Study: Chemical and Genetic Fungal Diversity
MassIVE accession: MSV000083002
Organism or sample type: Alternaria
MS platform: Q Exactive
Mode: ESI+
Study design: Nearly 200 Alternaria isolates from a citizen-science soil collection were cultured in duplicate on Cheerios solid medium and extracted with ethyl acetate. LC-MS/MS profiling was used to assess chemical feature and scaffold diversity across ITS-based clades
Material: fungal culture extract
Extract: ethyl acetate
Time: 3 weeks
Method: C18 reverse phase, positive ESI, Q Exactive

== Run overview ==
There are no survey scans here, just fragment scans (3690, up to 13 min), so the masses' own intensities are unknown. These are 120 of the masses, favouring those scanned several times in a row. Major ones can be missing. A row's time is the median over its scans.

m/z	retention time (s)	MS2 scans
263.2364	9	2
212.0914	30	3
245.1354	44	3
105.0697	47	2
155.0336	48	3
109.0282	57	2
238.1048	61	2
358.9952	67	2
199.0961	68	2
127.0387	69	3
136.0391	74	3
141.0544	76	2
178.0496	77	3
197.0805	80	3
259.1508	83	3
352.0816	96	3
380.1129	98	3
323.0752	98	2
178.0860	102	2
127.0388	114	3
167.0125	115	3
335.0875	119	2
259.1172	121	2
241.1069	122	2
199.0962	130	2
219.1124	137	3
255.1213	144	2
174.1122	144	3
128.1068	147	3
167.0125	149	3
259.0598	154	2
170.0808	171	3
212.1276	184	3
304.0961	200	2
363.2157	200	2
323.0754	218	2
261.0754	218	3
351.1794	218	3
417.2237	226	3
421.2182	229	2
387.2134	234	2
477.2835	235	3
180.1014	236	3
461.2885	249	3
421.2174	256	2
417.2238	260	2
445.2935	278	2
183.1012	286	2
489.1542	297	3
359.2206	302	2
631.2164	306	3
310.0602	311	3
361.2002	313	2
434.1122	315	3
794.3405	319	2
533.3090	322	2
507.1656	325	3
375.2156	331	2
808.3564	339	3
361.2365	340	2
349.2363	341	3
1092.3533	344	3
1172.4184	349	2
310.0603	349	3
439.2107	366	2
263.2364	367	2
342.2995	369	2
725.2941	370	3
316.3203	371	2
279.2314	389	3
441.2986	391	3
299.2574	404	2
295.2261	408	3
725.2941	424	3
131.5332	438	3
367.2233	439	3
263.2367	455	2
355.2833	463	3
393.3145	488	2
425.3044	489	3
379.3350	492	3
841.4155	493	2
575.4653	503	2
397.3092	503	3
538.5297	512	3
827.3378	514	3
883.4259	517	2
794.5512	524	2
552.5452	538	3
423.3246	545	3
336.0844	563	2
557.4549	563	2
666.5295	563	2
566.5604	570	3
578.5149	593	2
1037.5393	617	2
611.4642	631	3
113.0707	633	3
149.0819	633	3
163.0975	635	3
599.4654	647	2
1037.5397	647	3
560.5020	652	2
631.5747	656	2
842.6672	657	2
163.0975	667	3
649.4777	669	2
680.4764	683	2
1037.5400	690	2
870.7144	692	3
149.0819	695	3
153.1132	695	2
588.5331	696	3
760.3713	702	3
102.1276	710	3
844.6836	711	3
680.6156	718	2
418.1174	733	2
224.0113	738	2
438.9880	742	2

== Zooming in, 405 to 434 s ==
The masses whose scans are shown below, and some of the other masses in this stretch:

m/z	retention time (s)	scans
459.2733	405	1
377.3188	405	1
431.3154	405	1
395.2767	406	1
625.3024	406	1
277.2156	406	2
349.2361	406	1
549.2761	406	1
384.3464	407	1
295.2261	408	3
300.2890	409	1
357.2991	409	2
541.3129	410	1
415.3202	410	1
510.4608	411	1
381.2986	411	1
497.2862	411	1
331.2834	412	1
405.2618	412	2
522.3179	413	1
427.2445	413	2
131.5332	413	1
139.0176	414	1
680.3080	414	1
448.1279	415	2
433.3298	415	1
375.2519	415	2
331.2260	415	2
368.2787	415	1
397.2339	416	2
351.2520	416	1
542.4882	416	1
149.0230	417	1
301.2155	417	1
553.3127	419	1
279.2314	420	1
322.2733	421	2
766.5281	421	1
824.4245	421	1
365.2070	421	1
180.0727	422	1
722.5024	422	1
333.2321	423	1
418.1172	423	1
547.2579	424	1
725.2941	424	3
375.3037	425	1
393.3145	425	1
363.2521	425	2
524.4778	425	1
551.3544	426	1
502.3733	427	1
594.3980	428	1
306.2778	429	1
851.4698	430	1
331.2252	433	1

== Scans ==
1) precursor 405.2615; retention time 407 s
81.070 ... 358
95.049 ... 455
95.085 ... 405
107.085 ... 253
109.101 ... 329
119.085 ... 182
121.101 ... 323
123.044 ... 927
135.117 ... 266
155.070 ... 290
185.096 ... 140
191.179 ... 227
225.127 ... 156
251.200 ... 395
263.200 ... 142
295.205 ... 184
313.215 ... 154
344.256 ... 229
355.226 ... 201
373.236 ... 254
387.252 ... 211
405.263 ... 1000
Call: Ion C24H37O5+, likely [M+H]+ of C24H36O5; structure open. Class: Prenol lipids.
Peaks: 405.263 = C24H37O5+ (precursor) | 387.252 = C24H35O4+ loss of H2O | 373.236 = C23H33O4+ loss of CH4O | 355.226 = C23H31O3+ | 313.215 = C21H29O2+ loss of C3H8O3 | 295.205 = C21H27O+ | 263.200 = C17H27O2+ | 251.200 = C16H27O2+ | 191.179 = C14H23+ | 185.096 = C13H13O+ | 155.070 = C8H11O3+ | 135.117 = C10H15+ | 123.044 = C7H7O2+ | 119.085 = C9H11+ | 109.101 = C8H13+ | 107.085 = C8H11+ | 95.085 = C7H11+ | 95.049 = C6H7O+ | 81.070 = C6H9+

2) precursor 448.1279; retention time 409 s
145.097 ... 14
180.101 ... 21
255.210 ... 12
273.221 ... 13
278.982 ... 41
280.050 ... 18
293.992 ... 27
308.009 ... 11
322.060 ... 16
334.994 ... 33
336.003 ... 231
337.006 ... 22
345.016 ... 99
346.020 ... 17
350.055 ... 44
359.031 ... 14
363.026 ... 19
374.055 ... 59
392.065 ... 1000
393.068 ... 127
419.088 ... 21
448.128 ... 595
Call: Likely metal adduct ion.

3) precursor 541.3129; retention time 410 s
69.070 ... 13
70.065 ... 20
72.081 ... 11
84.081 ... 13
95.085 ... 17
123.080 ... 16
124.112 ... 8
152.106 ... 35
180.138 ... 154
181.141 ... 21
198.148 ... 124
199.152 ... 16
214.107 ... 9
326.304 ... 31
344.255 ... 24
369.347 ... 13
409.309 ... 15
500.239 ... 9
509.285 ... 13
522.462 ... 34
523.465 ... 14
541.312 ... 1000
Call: Fragments with one fitting formula: 152.106 C9H14NO+, 124.112 C8H14N+, 123.080 C8H11O+, 95.085 C7H11+, 84.081 C5H10N+, 72.081 C4H10N+, 70.065 C4H8N+, 69.070 C5H9+.

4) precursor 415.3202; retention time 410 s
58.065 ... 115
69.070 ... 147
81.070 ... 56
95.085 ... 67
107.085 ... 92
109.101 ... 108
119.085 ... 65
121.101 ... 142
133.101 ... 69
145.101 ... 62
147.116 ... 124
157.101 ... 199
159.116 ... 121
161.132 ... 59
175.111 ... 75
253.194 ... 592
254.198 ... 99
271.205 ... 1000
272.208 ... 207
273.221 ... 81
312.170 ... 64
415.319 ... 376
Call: [M+H]+ of C27H42O3; probably diosgenin, CC1CCC2(OC1)OC1CC3C4CC=C5CC(O)CCC5(C)C4CCC3(C)C1C2C or a near isomer.
Chance of each structure for C27H42O3 [M+H]+: diosgenin, CC1CCC2(OC1)OC1CC3C4CC=C5CC(O)CCC5(C)C4CCC3(C)C1C2C 0.23 | CC1CCC2(OC1)OC1CC3C4CC(O)C5CC=CCC5(C)C4CCC3(C)C1C2C 0.07 | Pseudodiosgenin, CC1=C(CCC(C)CO)OC2CC3C4CC=C5CC(O)CCC5(C)C4CCC3(C)C12 0.04 | other 0.66
Peaks: 415.319 = C27H43O3+ (precursor) | 273.221 = C19H29O+ | 271.205 = C19H27O+ | 253.194 = C19H25+ | 175.111 = C12H15O+ | 161.132 = C12H17+ | 159.116 = C12H15+ | 157.101 = C12H13+ | 147.116 = C11H15+ | 145.101 = C11H13+ | 133.101 = C10H13+ | 119.085 = C9H11+ | 109.101 = C8H13+ | 107.085 = C8H11+ | 95.085 = C7H11+ | 81.070 = C6H9+ | 69.070 = C5H9+

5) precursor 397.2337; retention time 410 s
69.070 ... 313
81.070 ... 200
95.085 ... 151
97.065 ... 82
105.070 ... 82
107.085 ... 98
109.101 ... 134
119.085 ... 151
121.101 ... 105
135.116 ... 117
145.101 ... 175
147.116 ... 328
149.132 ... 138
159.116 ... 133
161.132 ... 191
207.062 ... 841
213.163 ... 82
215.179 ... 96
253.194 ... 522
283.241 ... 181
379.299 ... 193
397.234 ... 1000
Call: Ion C23H34NaO4+, likely [M+Na]+ of C23H34O4; structure open. A better scan would help confirm this.
Peaks: 397.234 = C23H34NaO4+ (precursor) | 283.241 = C21H31+ | 253.194 = C19H25+ | 215.179 = C16H23+ | 213.163 = C16H21+ | 207.062 = C9H12NaO4+ | 161.132 = C12H17+ | 159.116 = C12H15+ | 149.132 = C11H17+ | 147.116 = C11H15+ | 145.101 = C11H13+ | 135.116 = C10H15+ | 119.085 = C9H11+ | 109.101 = C8H13+ | 107.085 = C8H11+ | 105.070 = C8H9+ | 97.065 = C6H9O+ | 95.085 = C7H11+ | 81.070 = C6H9+ | 69.070 = C5H9+

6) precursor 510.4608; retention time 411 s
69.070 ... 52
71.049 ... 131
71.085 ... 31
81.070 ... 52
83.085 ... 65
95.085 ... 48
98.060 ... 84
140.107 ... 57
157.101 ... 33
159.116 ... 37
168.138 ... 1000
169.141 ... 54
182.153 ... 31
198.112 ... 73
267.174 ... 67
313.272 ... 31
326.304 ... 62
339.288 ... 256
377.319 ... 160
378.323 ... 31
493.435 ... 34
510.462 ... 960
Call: Formula only (level 4): C30H59N3O3, [M+H]+.
Peaks: 510.462 = C30H60N3O3+ (precursor) | 339.288 = C21H39O3+ | 326.304 = C20H40NO2+ | 267.174 = C19H23O+ | 198.112 = C10H16NO3+ | 168.138 = C10H18NO+ | 140.107 = C8H14NO+ | 98.060 = C5H8NO+ | 95.085 = C7H11+ | 83.085 = C6H11+ | 81.070 = C6H9+ | 71.049 = C4H7O+ | 69.070 = C5H9+

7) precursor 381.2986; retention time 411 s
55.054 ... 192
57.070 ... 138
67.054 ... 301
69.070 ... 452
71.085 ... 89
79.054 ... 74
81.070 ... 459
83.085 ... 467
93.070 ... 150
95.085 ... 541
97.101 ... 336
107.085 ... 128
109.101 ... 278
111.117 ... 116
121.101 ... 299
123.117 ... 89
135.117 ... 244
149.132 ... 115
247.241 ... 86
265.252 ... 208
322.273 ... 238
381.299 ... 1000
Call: Composition C23H41O4+; not identified further. Class: Glycerolipids.
Peaks: 381.299 = C23H41O4+ (precursor) | 265.252 = C18H33O+ | 247.241 = C18H31+ | 149.132 = C11H17+ | 135.117 = C10H15+ | 123.117 = C9H15+ | 111.117 = C8H15+ | 109.101 = C8H13+ | 107.085 = C8H11+ | 97.101 = C7H13+ | 95.085 = C7H11+ | 93.070 = C7H9+ | 83.085 = C6H11+ | 81.070 = C6H9+ | 79.054 = C6H7+ | 71.085 = C5H11+ | 69.070 = C5H9+ | 67.054 = C5H7+ | 57.070 = C4H9+ | 55.054 = C4H7+

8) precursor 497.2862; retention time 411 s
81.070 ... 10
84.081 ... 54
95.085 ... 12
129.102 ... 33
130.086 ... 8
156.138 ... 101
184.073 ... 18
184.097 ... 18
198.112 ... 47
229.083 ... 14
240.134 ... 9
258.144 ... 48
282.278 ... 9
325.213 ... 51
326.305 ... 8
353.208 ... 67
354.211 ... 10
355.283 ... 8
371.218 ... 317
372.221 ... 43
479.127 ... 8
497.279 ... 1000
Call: Fragments with one fitting formula: 156.138 C9H18NO+, 129.102 C6H13N2O+, 84.081 C5H10N+.

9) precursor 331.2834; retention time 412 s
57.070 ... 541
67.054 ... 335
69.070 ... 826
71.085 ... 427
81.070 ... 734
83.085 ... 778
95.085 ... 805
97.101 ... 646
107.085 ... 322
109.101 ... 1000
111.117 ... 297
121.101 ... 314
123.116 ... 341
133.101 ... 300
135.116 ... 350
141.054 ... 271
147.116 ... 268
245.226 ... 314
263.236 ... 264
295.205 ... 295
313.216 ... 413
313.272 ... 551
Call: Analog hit: Neodihydroprotolichesterinic acid | CC1C(=O)OC(CCCCCCCCCC(C)(C)C)C1C(=O)O | [M+H]+ | delta +4.0313 | +H4. Formula C19H38O4, [M+H]+. The formula is firmer than the structure.
Peaks: 313.272 = C19H37O3+ loss of H2O | 263.236 = C18H31O+ | 245.226 = C18H29+ | 147.116 = C11H15+ | 135.116 = C10H15+ | 133.101 = C10H13+ | 123.116 = C9H15+ | 111.117 = C8H15+ | 109.101 = C8H13+ | 107.085 = C8H11+ | 97.101 = C7H13+ | 95.085 = C7H11+ | 83.085 = C6H11+ | 81.070 = C6H9+ | 71.085 = C5H11+ | 69.070 = C5H9+ | 67.054 = C5H7+ | 57.070 = C4H9+

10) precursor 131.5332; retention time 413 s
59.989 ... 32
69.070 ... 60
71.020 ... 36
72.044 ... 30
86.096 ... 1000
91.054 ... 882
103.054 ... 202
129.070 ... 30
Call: No annotation.

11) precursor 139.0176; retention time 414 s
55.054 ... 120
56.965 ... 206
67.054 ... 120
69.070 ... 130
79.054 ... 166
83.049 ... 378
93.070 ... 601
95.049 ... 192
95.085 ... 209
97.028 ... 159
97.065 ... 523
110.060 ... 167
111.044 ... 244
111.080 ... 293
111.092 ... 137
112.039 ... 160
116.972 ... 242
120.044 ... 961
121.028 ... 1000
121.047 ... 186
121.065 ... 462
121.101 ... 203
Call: Probably not a sample metabolite as such: calcium adduct ion, CaC4H7N2O+. A better scan would help confirm this.

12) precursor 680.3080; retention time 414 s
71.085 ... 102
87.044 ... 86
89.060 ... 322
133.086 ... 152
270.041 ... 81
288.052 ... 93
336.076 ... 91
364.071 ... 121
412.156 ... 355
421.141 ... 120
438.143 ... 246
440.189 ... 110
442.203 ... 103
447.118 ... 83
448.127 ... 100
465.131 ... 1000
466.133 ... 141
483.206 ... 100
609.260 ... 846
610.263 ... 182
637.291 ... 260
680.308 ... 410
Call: Fragments with one fitting formula: 133.086 C6H13O3+, 89.060 C4H9O2+, 87.044 C4H7O2+, 71.085 C5H11+.

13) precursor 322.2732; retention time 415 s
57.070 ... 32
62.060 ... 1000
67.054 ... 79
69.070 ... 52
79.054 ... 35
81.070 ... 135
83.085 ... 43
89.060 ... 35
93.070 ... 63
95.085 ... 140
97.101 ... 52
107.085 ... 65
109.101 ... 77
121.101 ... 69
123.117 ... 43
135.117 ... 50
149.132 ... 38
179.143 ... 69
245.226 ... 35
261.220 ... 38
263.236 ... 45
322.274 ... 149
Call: A weak lead: NAE 18:3, C20H35NO2, [M+H]+.
Peaks: 322.274 = C20H36NO2+ (precursor) | 263.236 = C18H31O+ loss of C2H5NO | 179.143 = C12H19O+ | 135.117 = C10H15+ | 123.117 = C9H15+ | 109.101 = C8H13+ | 107.085 = C8H11+ | 97.101 = C7H13+ | 95.085 = C7H11+ | 93.070 = C7H9+ | 83.085 = C6H11+ | 81.070 = C6H9+ | 69.070 = C5H9+ | 67.054 = C5H7+ | 62.060 = C2H8NO+

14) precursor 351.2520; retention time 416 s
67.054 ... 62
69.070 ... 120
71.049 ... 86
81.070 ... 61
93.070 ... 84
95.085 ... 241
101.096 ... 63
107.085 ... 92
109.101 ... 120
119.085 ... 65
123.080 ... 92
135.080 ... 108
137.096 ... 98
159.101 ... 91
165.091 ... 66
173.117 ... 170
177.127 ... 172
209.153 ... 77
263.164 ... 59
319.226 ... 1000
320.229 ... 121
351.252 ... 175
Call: Ion C21H35O4+, likely [M+H]+ of C21H34O4; structure open.
Peaks: 351.252 = C21H35O4+ (precursor) | 319.226 = C20H31O3+ loss of CH4O | 263.164 = C16H23O3+ loss of C5H12O | 209.153 = C13H21O2+ | 177.127 = C12H17O+ | 173.117 = C9H17O3+ | 165.091 = C10H13O2+ | 159.101 = C8H15O3+ | 137.096 = C9H13O+ | 135.080 = C9H11O+ | 123.080 = C8H11O+ | 119.085 = C9H11+ | 109.101 = C8H13+ | 107.085 = C8H11+ | 101.096 = C6H13O+ | 95.085 = C7H11+ | 93.070 = C7H9+ | 81.070 = C6H9+ | 71.049 = C4H7O+ | 69.070 = C5H9+ | 67.054 = C5H7+

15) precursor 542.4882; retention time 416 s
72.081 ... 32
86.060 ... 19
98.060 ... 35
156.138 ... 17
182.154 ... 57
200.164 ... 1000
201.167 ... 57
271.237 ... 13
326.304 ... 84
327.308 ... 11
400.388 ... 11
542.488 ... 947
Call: Tentative composition C31H64N3O4+.
Peaks: 542.488 = C31H64N3O4+ (precursor) | 326.304 = C20H40NO2+ | 200.164 = C11H22NO2+ | 182.154 = C11H20NO+

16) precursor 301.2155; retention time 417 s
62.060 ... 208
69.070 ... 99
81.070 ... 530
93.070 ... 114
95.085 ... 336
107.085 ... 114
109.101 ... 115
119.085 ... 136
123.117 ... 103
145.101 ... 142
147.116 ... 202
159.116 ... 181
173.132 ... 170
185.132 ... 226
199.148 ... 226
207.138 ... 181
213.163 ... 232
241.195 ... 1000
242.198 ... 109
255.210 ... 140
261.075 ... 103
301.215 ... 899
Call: Composition C20H29O2+; not identified further.
Chance of each structure for C20H28O2 [M+H]+: CC12CC=C3C(CCC4=CCCCC43CC(=O)O)C1CCC2 0.24 | CC12CCC=CC1=CCC1C3CCCC3(CC(=O)O)CCC12 0.08 | CC1=CCCC2(C)C1CC1OC(=O)CC3C(C)=CCC2C13C 0.06 | C=CC1(C)C=C2CCC(C(=C)C)C3(C)CCC(=O)OC(C1)C23 0.03 | other 0.59
Peaks: 301.215 = C20H29O2+ (precursor) | 255.210 = C19H27+ loss of CH2O2 | 241.195 = C18H25+ loss of C2H4O2 | 213.163 = C16H21+ loss of C4H8O2 | 207.138 = C13H19O2+ loss of C7H10 | 199.148 = C15H19+ | 185.132 = C14H17+ | 173.132 = C13H17+ | 159.116 = C12H15+ | 147.116 = C11H15+ | 145.101 = C11H13+ | 123.117 = C9H15+ | 119.085 = C9H11+ | 109.101 = C8H13+ | 107.085 = C8H11+ | 95.085 = C7H11+ | 93.070 = C7H9+ | 81.070 = C6H9+ | 69.070 = C5H9+

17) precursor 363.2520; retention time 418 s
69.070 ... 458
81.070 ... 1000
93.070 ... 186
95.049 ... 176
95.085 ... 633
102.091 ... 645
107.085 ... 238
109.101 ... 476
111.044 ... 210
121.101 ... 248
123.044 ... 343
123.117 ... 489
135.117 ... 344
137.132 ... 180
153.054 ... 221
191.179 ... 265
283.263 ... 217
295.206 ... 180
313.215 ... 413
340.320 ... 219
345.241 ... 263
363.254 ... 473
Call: Ion C22H35O4+, likely [M+H]+ of C22H34O4; structure open. Class: Prenol lipids.
Peaks: 363.254 = C22H35O4+ (precursor) | 345.241 = C22H33O3+ loss of H2O | 313.215 = C21H29O2+ | 295.206 = C21H27O+ | 191.179 = C14H23+ | 153.054 = C8H9O3+ | 137.132 = C10H17+ | 135.117 = C10H15+ | 123.117 = C9H15+ | 123.044 = C7H7O2+ | 111.044 = C6H7O2+ | 109.101 = C8H13+ | 107.085 = C8H11+ | 95.085 = C7H11+ | 95.049 = C6H7O+ | 93.070 = C7H9+ | 81.070 = C6H9+ | 69.070 = C5H9+

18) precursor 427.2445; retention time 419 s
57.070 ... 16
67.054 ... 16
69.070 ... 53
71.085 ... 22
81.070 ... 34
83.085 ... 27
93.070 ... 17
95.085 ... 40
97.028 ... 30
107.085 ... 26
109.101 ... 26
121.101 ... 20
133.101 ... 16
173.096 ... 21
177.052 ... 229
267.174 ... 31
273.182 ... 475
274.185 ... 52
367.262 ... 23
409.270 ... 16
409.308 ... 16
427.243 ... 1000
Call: Appears at about the same time as scan 1, and the two masses fit one molecule, C24H36O5, as [M+H]+ there and [M+Na]+ here. So this ion is probably C24H36NaO5+.
Peaks: 427.243 = C24H36NaO5+ (precursor) | 273.182 = C16H26NaO2+ | 267.174 = C19H23O+ | 177.052 = C8H10NaO3+ | 173.096 = C12H13O+ | 109.101 = C8H13+ | 107.085 = C8H11+ | 97.028 = C5H5O2+ | 95.085 = C7H11+ | 83.085 = C6H11+ | 81.070 = C6H9+ | 71.085 = C5H11+ | 69.070 = C5H9+

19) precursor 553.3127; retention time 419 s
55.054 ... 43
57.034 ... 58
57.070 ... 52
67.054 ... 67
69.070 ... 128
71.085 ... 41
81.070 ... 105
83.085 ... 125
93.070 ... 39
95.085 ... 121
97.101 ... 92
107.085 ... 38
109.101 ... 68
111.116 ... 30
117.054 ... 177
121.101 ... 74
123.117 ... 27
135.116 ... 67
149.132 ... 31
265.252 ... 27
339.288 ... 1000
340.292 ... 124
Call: Ion C26H50O10P+, likely [M+H]+ of C26H49O10P; structure open. Class: Glycerophospholipids.
Peaks: 339.288 = C21H39O3+ | 135.116 = C10H15+ | 117.054 = C5H9O3+ | 109.101 = C8H13+ | 97.101 = C7H13+ | 95.085 = C7H11+ | 83.085 = C6H11+ | 81.070 = C6H9+ | 71.085 = C5H11+ | 69.070 = C5H9+ | 67.054 = C5H7+ | 57.070 = C4H9+ | 57.034 = C3H5O+ | 55.054 = C4H7+

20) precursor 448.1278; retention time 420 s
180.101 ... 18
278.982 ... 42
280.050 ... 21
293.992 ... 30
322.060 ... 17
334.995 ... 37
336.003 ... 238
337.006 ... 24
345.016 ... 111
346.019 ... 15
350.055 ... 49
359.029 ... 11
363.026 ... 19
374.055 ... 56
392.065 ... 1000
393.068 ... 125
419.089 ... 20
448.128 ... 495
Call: Likely metal adduct ion.

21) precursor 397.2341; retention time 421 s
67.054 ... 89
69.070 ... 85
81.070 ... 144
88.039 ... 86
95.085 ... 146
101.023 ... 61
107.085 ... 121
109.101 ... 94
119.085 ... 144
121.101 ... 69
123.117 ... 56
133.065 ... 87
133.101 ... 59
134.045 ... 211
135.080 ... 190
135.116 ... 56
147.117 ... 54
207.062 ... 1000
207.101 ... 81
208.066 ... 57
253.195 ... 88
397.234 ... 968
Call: Ion C23H34NaO4+, likely [M+Na]+ of C23H34O4; structure open.
Peaks: 397.234 = C23H34NaO4+ (precursor) | 253.195 = C19H25+ | 207.101 = C12H15O3+ | 207.062 = C9H12NaO4+ | 147.117 = C11H15+ | 135.116 = C10H15+ | 135.080 = C9H11O+ | 133.101 = C10H13+ | 133.065 = C9H9O+ | 123.117 = C9H15+ | 119.085 = C9H11+ | 109.101 = C8H13+ | 107.085 = C8H11+ | 101.023 = C4H5O3+ | 95.085 = C7H11+ | 81.070 = C6H9+ | 69.070 = C5H9+ | 67.054 = C5H7+

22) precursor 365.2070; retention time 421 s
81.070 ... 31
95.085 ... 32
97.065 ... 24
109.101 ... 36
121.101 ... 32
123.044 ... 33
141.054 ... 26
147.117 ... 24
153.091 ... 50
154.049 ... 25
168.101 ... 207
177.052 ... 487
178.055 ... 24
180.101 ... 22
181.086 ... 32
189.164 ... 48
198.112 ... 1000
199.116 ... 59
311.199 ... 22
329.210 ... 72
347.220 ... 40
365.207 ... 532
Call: Tentative composition C22H30NaO3+. A better scan would help confirm this. Some main peaks are unassigned, so the spectrum may be mixed.

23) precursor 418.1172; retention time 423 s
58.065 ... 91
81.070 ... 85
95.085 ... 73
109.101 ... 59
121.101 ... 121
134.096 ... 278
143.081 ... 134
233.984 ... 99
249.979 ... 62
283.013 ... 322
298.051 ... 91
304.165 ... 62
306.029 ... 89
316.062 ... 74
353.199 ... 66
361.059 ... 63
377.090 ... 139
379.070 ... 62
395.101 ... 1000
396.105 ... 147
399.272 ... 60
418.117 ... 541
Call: Fragments with one fitting formula: 143.081 C6H11N2O2+, 134.096 C9H12N+, 109.101 C8H13+, 95.085 C7H11+, 81.070 C6H9+, 58.065 C3H8N+.

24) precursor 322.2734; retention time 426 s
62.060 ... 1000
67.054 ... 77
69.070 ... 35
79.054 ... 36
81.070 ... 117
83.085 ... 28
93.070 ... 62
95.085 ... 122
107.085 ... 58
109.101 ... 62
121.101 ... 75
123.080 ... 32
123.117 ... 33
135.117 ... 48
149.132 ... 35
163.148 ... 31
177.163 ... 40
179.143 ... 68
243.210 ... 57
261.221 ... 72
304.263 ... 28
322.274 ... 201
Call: A weak lead: NAE 18:3, C20H35NO2, [M+H]+.
Peaks: 322.274 = C20H36NO2+ (precursor) | 261.221 = C18H29O+ loss of C2H7NO | 243.210 = C18H27+ | 179.143 = C12H19O+ | 177.163 = C13H21+ | 135.117 = C10H15+ | 109.101 = C8H13+ | 107.085 = C8H11+ | 95.085 = C7H11+ | 93.070 = C7H9+ | 81.070 = C6H9+ | 67.054 = C5H7+ | 62.060 = C2H8NO+

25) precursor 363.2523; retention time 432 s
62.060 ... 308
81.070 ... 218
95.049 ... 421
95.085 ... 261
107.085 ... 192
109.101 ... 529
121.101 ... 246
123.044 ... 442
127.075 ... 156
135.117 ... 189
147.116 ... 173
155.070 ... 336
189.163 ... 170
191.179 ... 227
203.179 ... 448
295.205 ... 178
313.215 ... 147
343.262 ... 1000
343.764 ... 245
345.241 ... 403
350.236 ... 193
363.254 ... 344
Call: Ion C22H35O4+, likely [M+H]+ of C22H34O4; structure open. Class: Prenol lipids.
Peaks: 363.254 = C22H35O4+ (precursor) | 345.241 = C22H33O3+ loss of H2O | 313.215 = C21H29O2+ | 295.205 = C21H27O+ | 203.179 = C15H23+ | 191.179 = C14H23+ | 189.163 = C14H21+ | 155.070 = C8H11O3+ | 147.116 = C11H15+ | 135.117 = C10H15+ | 127.075 = C7H11O2+ | 123.044 = C7H7O2+ | 109.101 = C8H13+ | 107.085 = C8H11+ | 95.085 = C7H11+ | 95.049 = C6H7O+ | 81.070 = C6H9+

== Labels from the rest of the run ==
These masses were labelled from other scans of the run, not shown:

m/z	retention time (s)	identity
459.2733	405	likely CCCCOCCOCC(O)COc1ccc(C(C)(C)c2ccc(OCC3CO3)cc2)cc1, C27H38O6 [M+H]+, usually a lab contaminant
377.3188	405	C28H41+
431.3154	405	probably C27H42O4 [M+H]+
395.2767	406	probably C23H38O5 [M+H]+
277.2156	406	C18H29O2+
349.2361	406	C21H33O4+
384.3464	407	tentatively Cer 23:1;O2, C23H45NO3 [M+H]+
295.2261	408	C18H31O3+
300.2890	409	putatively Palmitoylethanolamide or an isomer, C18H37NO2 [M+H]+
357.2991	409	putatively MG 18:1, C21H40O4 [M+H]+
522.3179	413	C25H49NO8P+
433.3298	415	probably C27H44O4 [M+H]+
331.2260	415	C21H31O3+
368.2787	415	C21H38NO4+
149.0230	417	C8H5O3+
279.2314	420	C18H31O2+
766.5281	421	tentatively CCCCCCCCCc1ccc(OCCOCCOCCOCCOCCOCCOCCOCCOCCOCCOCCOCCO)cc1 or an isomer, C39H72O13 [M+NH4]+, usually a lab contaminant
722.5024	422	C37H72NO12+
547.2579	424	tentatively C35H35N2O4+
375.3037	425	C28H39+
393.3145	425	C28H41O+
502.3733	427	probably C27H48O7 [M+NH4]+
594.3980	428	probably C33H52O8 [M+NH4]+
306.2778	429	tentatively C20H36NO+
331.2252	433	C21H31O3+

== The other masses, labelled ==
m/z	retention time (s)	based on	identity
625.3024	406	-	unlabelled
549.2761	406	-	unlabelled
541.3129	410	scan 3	unlabelled
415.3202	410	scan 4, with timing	likely diosgenin or an isomer, C27H42O3 [M+H]+, though it may just be [M+H-H2O]+ of the molecule that gives 433.3298 (C27H44O4)
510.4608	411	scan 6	probably C30H59N3O3 [M+H]+
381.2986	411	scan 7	C23H41O4+
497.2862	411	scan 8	unlabelled
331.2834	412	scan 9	probably C19H38O4 [M+H]+
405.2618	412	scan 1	probably C24H36O5 [M+H]+
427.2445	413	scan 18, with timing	probably [M+Na]+ of the molecule that gives 405.2618 (C24H36O5)
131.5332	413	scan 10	unlabelled
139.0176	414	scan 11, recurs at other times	probably a calcium adduct ion (perhaps background, or a peak's tail)
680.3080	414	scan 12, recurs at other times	unlabelled (perhaps background, or a peak's tail)
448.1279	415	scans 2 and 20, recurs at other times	probably a metal adduct ion (perhaps background, or a peak's tail)
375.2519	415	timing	probably [M+H]+ of the molecule that gives 397.2339 (C23H34O4)
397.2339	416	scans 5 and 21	probably C23H34O4 [M+Na]+
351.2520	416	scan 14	probably C21H34O4 [M+H]+
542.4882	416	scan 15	tentatively C31H64N3O4+
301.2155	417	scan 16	C20H29O2+
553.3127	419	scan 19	probably C26H49O10P [M+H]+
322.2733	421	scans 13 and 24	tentatively NAE 18:3, C20H35NO2 [M+H]+
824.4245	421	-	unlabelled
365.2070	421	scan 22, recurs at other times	tentatively C22H30NaO3+ (the spectrum may be mixed) (perhaps background, or a peak's tail)
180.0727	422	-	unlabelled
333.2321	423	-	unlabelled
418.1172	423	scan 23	unlabelled
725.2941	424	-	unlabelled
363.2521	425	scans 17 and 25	probably C22H34O4 [M+H]+
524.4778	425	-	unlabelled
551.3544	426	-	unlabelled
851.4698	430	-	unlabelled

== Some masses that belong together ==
- At 412 s, 2 masses probably come from one molecule, C24H36O5: 405.2618 [M+H]+ and 427.2445 [M+Na]+.
- At 416 s, 2 masses probably come from one molecule, C23H34O4: 397.2339 [M+Na]+ and 375.2519 [M+H]+.